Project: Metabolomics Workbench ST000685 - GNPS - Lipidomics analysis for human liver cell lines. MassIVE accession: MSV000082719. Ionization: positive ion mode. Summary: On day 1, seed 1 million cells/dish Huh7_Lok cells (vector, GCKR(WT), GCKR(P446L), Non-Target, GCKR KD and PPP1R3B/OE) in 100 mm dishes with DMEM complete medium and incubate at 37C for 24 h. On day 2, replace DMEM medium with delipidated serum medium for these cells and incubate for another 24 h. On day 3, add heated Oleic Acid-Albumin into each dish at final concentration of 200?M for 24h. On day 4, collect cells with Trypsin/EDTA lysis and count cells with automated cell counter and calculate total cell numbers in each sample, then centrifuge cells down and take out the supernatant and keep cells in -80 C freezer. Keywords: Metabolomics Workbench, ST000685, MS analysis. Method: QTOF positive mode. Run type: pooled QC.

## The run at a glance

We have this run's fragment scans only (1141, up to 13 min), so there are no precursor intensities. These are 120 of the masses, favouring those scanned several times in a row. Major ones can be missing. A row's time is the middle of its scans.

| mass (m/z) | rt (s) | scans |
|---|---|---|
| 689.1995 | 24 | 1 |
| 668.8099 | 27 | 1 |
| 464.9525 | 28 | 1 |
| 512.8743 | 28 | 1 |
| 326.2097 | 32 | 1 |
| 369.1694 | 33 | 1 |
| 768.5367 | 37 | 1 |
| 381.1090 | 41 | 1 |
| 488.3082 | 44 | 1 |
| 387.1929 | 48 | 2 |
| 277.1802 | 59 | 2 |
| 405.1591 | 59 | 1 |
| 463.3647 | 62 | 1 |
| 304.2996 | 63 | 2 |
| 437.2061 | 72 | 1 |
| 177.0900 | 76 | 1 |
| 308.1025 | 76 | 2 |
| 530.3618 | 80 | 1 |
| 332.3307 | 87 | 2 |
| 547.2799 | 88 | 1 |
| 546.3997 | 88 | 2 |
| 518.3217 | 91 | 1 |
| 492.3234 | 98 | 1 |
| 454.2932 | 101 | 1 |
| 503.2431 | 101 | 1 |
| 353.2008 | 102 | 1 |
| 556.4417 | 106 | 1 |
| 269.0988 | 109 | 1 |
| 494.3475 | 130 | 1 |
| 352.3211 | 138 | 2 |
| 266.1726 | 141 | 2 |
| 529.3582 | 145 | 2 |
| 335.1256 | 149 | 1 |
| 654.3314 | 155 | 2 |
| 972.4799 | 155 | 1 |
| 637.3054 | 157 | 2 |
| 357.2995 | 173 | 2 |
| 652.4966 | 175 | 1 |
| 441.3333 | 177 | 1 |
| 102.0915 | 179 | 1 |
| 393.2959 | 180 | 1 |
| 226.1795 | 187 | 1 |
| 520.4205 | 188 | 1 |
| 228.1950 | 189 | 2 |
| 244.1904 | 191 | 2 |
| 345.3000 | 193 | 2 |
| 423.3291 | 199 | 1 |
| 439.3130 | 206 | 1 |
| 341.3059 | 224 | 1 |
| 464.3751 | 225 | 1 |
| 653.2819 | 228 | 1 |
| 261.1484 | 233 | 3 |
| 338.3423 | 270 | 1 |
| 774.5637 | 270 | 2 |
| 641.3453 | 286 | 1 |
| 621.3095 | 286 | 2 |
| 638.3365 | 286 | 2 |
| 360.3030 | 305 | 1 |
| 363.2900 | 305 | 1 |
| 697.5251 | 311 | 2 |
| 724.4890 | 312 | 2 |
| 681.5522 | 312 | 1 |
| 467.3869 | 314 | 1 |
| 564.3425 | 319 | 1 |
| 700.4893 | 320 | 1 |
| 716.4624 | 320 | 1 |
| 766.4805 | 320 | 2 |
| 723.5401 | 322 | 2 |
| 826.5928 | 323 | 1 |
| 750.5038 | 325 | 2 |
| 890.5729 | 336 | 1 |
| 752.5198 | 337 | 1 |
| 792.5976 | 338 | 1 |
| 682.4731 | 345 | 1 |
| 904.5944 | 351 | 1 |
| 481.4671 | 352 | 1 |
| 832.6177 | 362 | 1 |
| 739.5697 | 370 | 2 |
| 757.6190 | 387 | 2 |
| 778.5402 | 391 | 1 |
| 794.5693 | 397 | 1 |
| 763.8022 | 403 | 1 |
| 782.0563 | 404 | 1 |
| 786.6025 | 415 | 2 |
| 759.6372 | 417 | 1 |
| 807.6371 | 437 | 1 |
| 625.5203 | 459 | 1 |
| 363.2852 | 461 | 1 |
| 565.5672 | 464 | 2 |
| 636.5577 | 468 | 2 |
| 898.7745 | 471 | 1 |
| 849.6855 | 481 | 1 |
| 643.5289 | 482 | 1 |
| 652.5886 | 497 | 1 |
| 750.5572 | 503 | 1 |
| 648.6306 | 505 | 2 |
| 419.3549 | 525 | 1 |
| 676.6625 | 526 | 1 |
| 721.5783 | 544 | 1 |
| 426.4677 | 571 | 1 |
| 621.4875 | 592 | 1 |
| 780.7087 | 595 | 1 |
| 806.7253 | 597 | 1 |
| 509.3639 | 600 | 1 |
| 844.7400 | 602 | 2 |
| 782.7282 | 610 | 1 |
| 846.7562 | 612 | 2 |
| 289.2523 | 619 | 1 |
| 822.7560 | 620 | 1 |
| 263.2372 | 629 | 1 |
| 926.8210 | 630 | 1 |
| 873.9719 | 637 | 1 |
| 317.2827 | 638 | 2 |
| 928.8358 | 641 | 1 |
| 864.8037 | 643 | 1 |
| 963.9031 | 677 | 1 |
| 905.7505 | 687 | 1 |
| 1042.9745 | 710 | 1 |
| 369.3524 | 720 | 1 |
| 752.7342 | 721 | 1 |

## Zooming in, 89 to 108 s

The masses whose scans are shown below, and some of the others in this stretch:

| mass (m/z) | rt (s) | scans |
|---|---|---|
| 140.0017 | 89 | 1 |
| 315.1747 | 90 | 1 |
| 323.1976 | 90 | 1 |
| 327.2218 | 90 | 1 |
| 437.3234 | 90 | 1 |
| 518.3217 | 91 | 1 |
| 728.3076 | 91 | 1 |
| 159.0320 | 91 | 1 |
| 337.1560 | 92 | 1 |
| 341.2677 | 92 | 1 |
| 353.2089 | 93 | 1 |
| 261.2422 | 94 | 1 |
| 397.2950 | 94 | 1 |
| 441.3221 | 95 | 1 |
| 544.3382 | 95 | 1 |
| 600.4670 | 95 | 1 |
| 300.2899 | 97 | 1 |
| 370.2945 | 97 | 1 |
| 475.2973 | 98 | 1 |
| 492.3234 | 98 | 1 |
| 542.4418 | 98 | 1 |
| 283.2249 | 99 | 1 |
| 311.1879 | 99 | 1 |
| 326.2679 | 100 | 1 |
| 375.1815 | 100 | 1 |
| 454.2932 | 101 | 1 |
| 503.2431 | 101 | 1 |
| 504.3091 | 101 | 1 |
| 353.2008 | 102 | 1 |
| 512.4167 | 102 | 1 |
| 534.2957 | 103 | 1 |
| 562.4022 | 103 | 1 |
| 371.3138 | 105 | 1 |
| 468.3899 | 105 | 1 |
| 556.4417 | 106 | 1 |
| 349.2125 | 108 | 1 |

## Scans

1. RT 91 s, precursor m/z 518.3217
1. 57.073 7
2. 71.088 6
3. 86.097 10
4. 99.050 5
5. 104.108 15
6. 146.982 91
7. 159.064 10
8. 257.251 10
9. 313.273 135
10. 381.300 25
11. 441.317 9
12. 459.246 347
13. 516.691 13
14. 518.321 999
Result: Tentatively the lipid LPC 16:0 (C24H50NO7P, [M+Na]+). (p = 0.63).
Peaks: 104.108: C5H14NO+; 146.982: C2H5NaO4P+; 313.273: C19H37O3+; 459.246: C21H41NaO7P+ (loss of C3H9N); 518.321: precursor

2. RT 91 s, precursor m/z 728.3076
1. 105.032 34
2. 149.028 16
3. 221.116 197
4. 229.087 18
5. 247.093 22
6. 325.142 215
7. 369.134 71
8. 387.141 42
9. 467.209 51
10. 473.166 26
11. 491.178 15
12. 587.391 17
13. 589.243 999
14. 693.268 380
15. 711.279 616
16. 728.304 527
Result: Losses from the precursor: NH3 to 711.279, H2O + NH3 to 693.268. Tentative formulas, best first: C41H46NO11+, score 0.28.

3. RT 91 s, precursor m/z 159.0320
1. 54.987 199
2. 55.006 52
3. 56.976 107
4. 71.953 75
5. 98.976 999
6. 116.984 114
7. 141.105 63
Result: Likely inorganic or metal-containing ion. (p = 0.80)

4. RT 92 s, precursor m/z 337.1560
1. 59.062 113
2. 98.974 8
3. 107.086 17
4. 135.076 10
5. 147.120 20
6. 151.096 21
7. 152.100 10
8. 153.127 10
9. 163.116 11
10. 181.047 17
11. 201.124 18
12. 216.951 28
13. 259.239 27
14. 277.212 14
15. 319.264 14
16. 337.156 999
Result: Best ion formula, uncertain: C23H22NaO+. This ion alone may not settle the call.

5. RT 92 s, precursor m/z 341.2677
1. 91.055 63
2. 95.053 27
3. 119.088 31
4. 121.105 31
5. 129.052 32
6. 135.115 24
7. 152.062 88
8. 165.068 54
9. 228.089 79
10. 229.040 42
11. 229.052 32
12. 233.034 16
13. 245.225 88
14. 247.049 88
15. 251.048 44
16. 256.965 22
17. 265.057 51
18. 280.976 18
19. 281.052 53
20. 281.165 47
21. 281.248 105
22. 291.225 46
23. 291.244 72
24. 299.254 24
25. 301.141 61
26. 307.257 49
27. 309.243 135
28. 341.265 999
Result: Losses from the precursor: CH4O to 309.243, C2H2O to 299.254, C2H4O2 to 281.248. Fragments with one fitting formula: 91.055 C7H7+. Commonly read as 91.055 (benzyl or tropylium), though other structures fit.

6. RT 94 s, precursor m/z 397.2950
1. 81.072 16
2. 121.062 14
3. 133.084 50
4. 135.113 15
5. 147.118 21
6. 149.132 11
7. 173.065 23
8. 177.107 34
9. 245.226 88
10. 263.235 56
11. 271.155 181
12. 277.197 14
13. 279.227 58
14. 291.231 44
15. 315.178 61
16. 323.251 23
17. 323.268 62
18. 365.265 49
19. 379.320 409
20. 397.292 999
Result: Composition C23H41O5+; not identified further. This ion alone may not settle the call.

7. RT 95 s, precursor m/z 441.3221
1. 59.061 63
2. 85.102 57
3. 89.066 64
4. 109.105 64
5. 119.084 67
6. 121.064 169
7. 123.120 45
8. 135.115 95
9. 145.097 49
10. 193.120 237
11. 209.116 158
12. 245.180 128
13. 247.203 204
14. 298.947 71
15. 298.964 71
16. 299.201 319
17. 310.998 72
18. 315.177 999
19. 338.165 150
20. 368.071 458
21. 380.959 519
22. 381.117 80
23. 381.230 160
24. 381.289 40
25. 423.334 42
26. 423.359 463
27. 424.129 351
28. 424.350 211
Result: Composition C25H45O6+; not identified further. This ion alone may not settle the call.

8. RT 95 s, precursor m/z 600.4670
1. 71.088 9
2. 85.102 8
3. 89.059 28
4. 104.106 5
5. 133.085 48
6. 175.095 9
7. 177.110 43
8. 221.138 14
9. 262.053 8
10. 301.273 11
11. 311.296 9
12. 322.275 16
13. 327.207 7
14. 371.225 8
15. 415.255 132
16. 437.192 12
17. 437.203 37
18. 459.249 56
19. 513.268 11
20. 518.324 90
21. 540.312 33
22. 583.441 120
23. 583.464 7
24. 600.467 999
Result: Tentatively Polidocanol, CCCCCCCCCCCCOCCOCCOCCOCCOCCOCCOCCOCCOCCO or a related isomer (C30H62O10, [M+NH4]+). (p = 0.64). Class: Organooxygen compounds.
Peaks: 85.102: C6H13+; 89.059: C4H9O2+; 133.085: C6H13O3+; 175.095: C8H15O4+; 221.138: C10H21O5+; 301.273: C18H37O3+; 311.296: C20H39O2+; 322.275: C20H36NO2+; 371.225: C16H35O9+; 415.255: C18H39O10+; 583.441: C30H63O10+ (loss of NH3); 600.467: precursor

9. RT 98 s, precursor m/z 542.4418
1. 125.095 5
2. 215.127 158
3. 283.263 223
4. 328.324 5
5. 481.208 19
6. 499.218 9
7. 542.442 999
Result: Tentative formulas, best first: C31H60NO6+, score 0.60. Under C31H60NO6+: fragment formulas: 283.263 C18H35O2+, 215.127 C11H19O4+.

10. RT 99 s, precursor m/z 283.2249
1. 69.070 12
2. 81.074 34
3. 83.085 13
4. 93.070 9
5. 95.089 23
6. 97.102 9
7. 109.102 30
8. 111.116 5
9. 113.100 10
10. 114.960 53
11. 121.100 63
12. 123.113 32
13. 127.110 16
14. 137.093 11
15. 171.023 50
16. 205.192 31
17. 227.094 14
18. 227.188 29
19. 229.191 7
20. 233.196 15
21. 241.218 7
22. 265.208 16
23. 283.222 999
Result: Fragments with one fitting formula: 111.116 C8H15+, 93.070 C7H9+, 83.085 C6H11+, 69.070 C5H9+.

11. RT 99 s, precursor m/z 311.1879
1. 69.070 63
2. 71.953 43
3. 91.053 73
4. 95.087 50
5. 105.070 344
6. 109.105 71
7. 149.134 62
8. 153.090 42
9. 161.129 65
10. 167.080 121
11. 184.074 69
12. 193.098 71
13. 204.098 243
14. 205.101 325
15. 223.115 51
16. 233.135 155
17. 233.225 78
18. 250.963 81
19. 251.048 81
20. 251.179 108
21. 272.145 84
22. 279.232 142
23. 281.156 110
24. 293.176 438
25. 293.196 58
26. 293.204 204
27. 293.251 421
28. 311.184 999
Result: Best ion formula, uncertain: C17H27O5+. This spectrum alone may not be enough to confirm it.

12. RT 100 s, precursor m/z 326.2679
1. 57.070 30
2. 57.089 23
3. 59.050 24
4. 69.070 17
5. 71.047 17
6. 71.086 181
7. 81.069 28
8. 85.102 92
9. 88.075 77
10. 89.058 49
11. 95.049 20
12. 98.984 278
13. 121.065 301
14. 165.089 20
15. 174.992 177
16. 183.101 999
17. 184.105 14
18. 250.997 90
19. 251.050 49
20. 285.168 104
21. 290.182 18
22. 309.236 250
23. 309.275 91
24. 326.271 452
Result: Best ion formula, uncertain: C19H36NO3+. (p = 0.59).
Peaks: 71.086: C5H11+; 85.102: C6H13+; 121.065: C8H9O+; 183.101: C10H15O3+; 326.271: precursor
Chance of each structure for C19H32O3 [M+NH4]+: 27% 2-[2-[4-(2-methyloctan-2-yl)phenoxy]ethoxy]ethanol, CCCCCCC(C)(C)c1ccc(OCCOCCO)cc1; 73% not listed

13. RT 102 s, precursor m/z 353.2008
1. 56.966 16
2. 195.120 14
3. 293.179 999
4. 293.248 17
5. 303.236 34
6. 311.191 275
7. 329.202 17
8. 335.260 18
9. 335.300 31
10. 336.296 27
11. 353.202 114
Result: Losses from the precursor: C2H2O to 311.191, C2H4O2 to 293.179. Tentative formulas, best first: C17H29N4O2S+, score 0.10.

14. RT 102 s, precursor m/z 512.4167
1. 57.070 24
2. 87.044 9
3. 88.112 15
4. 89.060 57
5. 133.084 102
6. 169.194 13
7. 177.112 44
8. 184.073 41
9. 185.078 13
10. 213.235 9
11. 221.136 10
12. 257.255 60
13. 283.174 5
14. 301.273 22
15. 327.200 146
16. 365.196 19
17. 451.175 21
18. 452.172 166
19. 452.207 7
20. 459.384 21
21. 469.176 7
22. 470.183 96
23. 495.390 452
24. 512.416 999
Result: Tentatively Dodecylheptaglycol, CCCCCCCCCCCCOCCOCCOCCOCCOCCOCCOCCO or a related isomer (C26H54O8, [M+NH4]+). (p = 0.60). Class: Organooxygen compounds. This scan alone may not settle the call.
Peaks: 57.070: C4H9+; 89.060: C4H9O2+; 177.112: C8H17O4+; 327.200: C14H31O8+; 495.390: C26H55O8+ (loss of NH3); 512.416: precursor

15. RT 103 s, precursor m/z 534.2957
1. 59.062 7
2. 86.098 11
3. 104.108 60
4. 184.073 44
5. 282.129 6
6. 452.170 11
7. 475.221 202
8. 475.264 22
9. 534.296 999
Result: C24H50KNO7P+; most likely C24H50NO7P as [M+K]+. No structure assigned. (p = 0.82). Class: Glycerophospholipids.
Peaks: 86.098: C5H12N+; 104.108: C5H14NO+; 475.221: C21H41KO7P+ (loss of C3H9N); 534.296: precursor

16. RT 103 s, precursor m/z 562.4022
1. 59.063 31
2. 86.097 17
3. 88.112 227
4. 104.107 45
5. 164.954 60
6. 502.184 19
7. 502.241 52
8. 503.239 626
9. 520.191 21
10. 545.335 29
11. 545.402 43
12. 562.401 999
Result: Fragments with one fitting formula: 104.107 C5H14NO+, 88.112 C5H14N+.

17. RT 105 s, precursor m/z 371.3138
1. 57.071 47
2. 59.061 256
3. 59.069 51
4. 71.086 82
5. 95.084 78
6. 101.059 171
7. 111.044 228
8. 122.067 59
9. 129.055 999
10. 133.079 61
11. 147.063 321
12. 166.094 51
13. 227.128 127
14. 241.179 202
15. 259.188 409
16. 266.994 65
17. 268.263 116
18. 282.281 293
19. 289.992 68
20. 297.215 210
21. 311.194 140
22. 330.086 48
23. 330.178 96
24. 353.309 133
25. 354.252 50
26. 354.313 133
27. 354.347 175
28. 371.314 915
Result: Composition C22H43O4+; not identified further. This scan alone may not settle the call.

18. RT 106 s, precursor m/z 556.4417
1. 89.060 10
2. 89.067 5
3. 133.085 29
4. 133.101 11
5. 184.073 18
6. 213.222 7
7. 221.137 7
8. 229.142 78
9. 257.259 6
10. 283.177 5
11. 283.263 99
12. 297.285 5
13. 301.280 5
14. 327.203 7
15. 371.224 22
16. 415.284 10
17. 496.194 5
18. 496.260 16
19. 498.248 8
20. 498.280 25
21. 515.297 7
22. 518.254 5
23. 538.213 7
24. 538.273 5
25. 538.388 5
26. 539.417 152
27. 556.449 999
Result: Losses from the precursor: NH3 to 539.417. Fragments with one fitting formula: 133.101 C10H13+, 89.060 C4H9O2+. Tentative formulas, best first: C32H62NO4S+, score 0.20.

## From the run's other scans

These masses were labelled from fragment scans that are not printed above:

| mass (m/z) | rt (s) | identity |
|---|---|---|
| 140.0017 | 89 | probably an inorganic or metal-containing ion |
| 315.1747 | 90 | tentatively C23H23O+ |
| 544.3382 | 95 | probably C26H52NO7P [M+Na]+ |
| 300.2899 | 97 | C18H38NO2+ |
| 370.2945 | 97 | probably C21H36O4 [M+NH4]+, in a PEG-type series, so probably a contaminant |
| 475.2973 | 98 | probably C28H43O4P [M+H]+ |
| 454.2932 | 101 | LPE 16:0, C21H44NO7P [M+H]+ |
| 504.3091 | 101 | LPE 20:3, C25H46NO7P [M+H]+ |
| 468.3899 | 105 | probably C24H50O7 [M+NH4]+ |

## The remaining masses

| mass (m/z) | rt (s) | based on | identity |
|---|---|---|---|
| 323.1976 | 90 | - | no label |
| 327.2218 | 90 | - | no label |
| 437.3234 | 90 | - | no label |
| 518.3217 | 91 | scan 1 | tentatively LPC 16:0, C24H50NO7P [M+Na]+ |
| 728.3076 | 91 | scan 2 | no label |
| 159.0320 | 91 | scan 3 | probably an inorganic or metal-containing ion |
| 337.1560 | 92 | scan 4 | tentatively C23H22NaO+ |
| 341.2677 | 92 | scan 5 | no label |
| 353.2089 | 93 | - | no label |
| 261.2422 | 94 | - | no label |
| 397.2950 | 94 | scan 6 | probably C23H41O5+ |
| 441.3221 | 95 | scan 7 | probably C25H45O6+ |
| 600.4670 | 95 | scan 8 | tentatively Polidocanol or an isomer, C30H62O10 [M+NH4]+, usually a lab contaminant |
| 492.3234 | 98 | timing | probably [M+NH4]+ of the molecule that gives 475.2973 (C28H43O4P) |
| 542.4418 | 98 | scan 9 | no label |
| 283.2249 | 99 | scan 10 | no label |
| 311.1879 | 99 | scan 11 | tentatively C17H27O5+ |
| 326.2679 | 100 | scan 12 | tentatively C19H36NO3+, in a PEG-type series, so probably a contaminant |
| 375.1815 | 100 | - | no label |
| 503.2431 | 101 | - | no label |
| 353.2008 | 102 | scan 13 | no label |
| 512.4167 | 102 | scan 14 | tentatively Dodecylheptaglycol or an isomer, C26H54O8 [M+NH4]+, usually a lab contaminant |
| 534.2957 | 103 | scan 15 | probably C24H50NO7P [M+K]+ |
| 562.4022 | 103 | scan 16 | no label |
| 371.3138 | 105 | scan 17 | probably C22H43O4+ |
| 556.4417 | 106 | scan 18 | no label |
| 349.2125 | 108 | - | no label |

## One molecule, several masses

- At 98 s, 2 masses probably come from one molecule, C28H43O4P: 475.2973 [M+H]+ and 492.3234 [M+NH4]+.